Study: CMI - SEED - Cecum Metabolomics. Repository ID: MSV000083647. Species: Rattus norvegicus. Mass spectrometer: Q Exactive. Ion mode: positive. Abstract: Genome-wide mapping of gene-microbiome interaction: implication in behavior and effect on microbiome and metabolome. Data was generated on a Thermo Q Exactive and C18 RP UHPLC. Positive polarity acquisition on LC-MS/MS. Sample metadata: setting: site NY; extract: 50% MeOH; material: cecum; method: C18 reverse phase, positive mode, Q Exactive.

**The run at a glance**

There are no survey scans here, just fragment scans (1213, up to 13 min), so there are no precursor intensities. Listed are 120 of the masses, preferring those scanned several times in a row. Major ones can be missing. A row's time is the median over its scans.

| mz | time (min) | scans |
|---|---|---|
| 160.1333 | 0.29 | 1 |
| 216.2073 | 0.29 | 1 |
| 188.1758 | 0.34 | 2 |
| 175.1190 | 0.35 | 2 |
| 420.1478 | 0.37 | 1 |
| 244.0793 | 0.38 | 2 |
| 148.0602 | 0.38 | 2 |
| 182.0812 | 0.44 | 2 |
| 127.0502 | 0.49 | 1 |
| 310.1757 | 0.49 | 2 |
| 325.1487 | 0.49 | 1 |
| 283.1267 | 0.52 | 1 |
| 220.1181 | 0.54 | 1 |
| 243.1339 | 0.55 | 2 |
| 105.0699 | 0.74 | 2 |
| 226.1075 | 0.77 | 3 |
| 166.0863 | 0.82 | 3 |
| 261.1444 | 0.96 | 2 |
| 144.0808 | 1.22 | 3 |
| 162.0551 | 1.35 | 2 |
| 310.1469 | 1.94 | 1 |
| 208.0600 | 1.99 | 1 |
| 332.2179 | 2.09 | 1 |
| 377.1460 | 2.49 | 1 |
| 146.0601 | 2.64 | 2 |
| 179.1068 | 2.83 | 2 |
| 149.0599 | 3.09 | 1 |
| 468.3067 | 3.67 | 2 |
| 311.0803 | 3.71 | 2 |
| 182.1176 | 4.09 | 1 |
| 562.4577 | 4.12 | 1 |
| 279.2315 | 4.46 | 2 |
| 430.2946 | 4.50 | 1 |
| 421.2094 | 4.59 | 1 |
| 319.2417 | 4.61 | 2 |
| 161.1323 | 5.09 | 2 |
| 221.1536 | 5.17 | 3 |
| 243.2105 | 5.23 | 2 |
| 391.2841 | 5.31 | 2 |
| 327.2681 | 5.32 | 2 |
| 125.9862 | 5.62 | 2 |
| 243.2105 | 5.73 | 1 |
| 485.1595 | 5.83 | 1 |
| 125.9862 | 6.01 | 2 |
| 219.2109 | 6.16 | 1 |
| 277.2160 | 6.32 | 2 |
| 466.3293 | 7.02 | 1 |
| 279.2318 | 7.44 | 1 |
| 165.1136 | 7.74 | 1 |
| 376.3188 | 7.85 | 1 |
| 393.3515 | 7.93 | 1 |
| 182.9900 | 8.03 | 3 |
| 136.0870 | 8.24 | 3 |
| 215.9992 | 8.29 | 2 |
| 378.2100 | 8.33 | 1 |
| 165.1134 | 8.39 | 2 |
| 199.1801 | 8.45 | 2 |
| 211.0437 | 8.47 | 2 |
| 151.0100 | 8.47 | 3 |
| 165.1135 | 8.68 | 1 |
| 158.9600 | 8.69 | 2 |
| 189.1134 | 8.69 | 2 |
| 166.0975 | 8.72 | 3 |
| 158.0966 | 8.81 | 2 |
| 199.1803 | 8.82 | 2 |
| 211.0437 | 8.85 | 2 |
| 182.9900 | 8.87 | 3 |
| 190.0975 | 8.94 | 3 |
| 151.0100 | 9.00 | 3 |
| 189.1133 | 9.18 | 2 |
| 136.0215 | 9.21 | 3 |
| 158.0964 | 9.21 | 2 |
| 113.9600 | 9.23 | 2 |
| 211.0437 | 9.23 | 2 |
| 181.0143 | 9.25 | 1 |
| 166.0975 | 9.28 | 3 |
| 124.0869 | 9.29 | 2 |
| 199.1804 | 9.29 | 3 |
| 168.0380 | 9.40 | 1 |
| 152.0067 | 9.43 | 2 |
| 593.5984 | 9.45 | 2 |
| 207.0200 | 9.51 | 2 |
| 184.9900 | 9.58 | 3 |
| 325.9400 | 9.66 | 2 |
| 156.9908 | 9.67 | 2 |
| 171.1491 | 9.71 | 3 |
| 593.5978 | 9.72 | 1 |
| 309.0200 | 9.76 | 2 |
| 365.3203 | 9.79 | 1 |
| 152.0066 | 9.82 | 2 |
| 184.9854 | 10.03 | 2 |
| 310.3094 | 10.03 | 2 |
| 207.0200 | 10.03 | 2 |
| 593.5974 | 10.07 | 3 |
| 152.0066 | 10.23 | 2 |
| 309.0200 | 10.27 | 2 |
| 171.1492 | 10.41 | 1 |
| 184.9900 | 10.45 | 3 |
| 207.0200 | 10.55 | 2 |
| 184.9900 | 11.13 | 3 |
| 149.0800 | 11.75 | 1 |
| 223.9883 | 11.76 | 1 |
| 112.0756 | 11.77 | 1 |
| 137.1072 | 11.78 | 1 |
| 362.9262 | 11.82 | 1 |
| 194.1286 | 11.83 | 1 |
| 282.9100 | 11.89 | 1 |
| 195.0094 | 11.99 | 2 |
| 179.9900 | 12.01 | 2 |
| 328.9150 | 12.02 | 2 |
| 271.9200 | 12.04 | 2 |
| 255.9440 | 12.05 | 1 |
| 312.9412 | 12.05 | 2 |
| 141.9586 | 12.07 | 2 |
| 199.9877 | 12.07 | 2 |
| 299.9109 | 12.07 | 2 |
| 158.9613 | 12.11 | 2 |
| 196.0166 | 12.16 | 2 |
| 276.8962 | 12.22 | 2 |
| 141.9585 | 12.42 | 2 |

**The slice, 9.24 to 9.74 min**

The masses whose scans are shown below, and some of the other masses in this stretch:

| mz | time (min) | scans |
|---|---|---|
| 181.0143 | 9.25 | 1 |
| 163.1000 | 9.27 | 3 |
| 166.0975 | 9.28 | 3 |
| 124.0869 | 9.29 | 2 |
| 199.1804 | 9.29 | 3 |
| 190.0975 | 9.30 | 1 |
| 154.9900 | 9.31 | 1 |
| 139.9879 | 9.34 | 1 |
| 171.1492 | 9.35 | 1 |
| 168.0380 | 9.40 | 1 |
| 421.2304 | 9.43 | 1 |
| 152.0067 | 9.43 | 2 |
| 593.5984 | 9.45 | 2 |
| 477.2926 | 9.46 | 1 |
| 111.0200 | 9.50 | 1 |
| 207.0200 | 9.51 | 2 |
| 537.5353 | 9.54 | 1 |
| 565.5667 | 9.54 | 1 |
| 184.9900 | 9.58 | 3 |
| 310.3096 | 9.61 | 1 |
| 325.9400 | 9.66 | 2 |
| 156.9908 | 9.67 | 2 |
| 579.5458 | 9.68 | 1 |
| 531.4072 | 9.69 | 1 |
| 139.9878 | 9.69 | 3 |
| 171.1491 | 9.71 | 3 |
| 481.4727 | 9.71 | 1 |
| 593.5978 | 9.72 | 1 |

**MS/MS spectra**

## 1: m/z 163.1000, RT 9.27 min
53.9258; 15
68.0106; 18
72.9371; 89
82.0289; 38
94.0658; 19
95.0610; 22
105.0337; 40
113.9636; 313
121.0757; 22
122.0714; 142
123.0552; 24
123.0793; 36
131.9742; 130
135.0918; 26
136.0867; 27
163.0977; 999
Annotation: Small ions: 95.0610 C5H7N2+.

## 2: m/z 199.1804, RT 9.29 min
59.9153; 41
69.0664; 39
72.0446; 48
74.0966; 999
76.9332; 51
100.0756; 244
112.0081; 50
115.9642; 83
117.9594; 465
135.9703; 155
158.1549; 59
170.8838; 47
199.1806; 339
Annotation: Likely formula C11H22N2O ([M+H]+, ion C11H23N2O+). Likely class: Organic carbonic acids and derivatives.
Peak formulas, by exact mass:
- 72.0446 C3H6NO+ loss of C8H17N
- 74.0966 C4H12N+ loss of C7H11NO
- 100.0756 C5H10NO+ loss of C6H13N
- 158.1549 C9H20NO+ loss of C2H3N
- 199.1806 C11H23N2O+ precursor
Structure candidates for C11H22N2O [M+H]+, most likely first:
- 3-cyclohexyl-1,1-diethylurea, CCN(CC)C(=O)NC1CCCCC1 (0.49)
- not listed (0.51)

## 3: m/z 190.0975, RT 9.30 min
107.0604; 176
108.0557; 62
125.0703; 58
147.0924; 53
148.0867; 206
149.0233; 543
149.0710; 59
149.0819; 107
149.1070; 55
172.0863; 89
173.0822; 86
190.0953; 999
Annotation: Mass differences fit H2O to 172.0863, C2H2O to 148.0867. Small ions: 172.0863 C10H10N3+, 149.0819 C7H9N4+, 148.0867 C8H10N3+, 108.0557 C5H6N3+, 107.0604 C6H7N2+.

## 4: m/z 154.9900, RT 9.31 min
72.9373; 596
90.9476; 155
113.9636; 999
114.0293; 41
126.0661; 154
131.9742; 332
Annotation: Reads as inorganic or metal-containing ion.

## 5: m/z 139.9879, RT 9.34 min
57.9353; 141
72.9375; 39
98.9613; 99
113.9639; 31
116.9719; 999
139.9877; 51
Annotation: Reads as nickel adduct ion (NiC4H6N2+).

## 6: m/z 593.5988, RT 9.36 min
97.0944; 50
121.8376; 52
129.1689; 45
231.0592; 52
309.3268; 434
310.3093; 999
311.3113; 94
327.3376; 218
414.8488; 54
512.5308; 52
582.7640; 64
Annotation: Likely CCCCCCCCCCCCCCCCCC(=O)NCCNC(=O)CCCCCCCCCCCCCCCCC or a close isomer (C38H76N2O2, [M+H]+). Likely class: Fatty Acyls.
Peak formulas, by exact mass:
- 309.3268 C20H41N2+
- 310.3093 C20H40NO+
- 327.3376 C20H43N2O+

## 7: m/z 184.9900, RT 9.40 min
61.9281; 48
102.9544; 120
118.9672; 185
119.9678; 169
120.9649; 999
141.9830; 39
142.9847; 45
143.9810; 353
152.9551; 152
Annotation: Reads as inorganic or metal-containing ion.

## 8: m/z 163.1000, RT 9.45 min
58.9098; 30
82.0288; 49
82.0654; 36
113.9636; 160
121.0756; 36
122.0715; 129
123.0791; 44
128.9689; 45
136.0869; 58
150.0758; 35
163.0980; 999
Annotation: Ion formula probably C8H11N4+.

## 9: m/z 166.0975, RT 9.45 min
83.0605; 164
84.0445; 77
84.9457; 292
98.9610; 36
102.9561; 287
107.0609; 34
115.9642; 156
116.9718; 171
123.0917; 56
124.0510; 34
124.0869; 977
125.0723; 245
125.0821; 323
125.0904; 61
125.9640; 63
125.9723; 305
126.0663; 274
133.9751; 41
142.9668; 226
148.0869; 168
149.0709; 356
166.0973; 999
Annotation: Likely formula C8H11N3O ([M+H]+, ion C8H12N3O+).

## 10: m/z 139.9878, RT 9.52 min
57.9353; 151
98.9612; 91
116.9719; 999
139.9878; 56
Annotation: Reads as inorganic or metal-containing ion.

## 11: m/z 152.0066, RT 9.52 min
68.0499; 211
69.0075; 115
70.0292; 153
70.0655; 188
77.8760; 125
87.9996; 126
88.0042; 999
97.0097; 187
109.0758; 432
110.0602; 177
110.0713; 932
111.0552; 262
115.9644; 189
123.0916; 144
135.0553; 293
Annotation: Unassigned.

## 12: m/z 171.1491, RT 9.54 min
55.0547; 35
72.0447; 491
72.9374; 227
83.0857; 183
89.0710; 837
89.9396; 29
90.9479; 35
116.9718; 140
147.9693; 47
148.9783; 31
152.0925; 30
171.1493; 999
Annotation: Tentatively 3-Cyclohexyl-1,1-dimethylurea, CN(C)C(=O)NC1CCCCC1 (C9H18N2O, [M+H]+).
Peak formulas, by exact mass:
- 55.0547 C4H7+ loss of C5H12N2O
- 72.0447 C3H6NO+ loss of C6H13N
- 83.0857 C6H11+ loss of C3H8N2O
- 89.0710 C3H9N2O+ loss of C6H10
- 171.1493 C9H19N2O+ precursor
Structure candidates for C9H18N2O [M+H]+, most likely first:
- 3-Cyclohexyl-1,1-dimethylurea, CN(C)C(=O)NC1CCCCC1 (0.59)
- not listed (0.41)

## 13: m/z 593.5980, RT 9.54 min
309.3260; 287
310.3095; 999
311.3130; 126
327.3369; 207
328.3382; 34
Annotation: Likely CCCCCCCCCCCCCCCCCC(=O)NCCNC(=O)CCCCCCCCCCCCCCCCC or a close isomer (C38H76N2O2, [M+H]+).
Peak formulas, by exact mass:
- 309.3260 C20H41N2+
- 310.3095 C20H40NO+
- 327.3369 C20H43N2O+

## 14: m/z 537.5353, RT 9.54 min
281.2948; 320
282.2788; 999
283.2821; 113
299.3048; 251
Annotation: [M+H]+ of C34H68N2O2; a weak lead is N-[2-(hexadecanoylamino)ethyl]hexadecanamide, CCCCCCCCCCCCCCCC(=O)NCCNC(=O)CCCCCCCCCCCCCCC or something close to it. Likely class: Fatty Acyls.
Peak formulas, by exact mass:
- 281.2948 C18H37N2+
- 282.2788 C18H36NO+
- 299.3048 C18H39N2O+

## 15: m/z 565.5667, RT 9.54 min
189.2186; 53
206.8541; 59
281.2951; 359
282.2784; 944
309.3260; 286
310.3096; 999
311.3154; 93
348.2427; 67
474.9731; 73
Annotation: Likely N-[2-(hexadecanoylamino)ethyl]octadecanamide, CCCCCCCCCCCCCCCCCC(=O)NCCNC(=O)CCCCCCCCCCCCCCC or a close isomer (C36H72N2O2, [M+H]+).
Peak formulas, by exact mass:
- 281.2951 C18H37N2+
- 282.2784 C18H36NO+
- 309.3260 C20H41N2+
- 310.3096 C20H40NO+

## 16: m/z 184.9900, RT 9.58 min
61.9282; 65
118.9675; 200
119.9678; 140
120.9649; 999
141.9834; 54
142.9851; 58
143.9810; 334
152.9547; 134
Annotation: Reads as inorganic or metal-containing ion.

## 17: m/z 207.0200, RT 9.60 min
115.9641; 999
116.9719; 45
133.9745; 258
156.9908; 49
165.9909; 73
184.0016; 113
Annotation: Reads as inorganic or metal-containing ion. A better scan would help confirm this.

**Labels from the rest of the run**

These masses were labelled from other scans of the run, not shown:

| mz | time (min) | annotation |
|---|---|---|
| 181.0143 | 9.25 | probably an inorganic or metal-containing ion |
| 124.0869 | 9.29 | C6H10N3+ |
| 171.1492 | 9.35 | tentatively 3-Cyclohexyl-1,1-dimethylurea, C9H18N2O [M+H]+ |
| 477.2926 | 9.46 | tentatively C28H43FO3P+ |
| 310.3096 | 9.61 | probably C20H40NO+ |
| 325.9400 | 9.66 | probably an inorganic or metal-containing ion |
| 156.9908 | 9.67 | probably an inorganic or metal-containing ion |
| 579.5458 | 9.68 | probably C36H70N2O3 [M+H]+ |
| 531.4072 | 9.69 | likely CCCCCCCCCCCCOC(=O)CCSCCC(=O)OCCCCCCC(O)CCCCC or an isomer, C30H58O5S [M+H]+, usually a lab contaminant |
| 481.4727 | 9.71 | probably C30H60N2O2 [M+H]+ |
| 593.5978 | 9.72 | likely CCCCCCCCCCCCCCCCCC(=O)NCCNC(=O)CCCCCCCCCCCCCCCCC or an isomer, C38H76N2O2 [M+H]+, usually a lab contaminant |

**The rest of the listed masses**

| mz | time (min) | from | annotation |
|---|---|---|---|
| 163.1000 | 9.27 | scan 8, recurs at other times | tentatively C8H11N4+ (perhaps background, or a peak's tail) |
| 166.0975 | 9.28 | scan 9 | probably C8H11N3O [M+H]+ |
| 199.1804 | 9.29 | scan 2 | probably C11H22N2O [M+H]+ |
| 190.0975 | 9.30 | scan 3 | unlabelled |
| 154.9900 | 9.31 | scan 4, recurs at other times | probably an inorganic or metal-containing ion (perhaps background, or a peak's tail) |
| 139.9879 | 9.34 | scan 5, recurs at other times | probably a nickel adduct ion (perhaps background, or a peak's tail) |
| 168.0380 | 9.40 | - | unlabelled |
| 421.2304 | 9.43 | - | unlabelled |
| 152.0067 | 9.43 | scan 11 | unlabelled |
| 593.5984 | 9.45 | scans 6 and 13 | likely CCCCCCCCCCCCCCCCCC(=O)NCCNC(=O)CCCCCCCCCCCCCCCCC or an isomer, C38H76N2O2 [M+H]+, usually a lab contaminant |
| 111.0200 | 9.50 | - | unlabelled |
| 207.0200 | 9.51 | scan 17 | probably an inorganic or metal-containing ion |
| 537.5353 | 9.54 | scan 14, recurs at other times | tentatively N-[2-(hexadecanoylamino)ethyl]hexadecanamide or an isomer, C34H68N2O2 [M+H]+, usually a lab contaminant (perhaps background, or a peak's tail) |
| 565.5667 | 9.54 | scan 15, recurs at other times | likely N-[2-(hexadecanoylamino)ethyl]octadecanamide or an isomer, C36H72N2O2 [M+H]+, usually a lab contaminant (perhaps background, or a peak's tail) |
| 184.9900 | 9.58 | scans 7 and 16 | probably an inorganic or metal-containing ion |
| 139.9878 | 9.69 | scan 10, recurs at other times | probably an inorganic or metal-containing ion (perhaps background, or a peak's tail) |
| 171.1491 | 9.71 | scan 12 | tentatively 3-Cyclohexyl-1,1-dimethylurea, C9H18N2O [M+H]+ |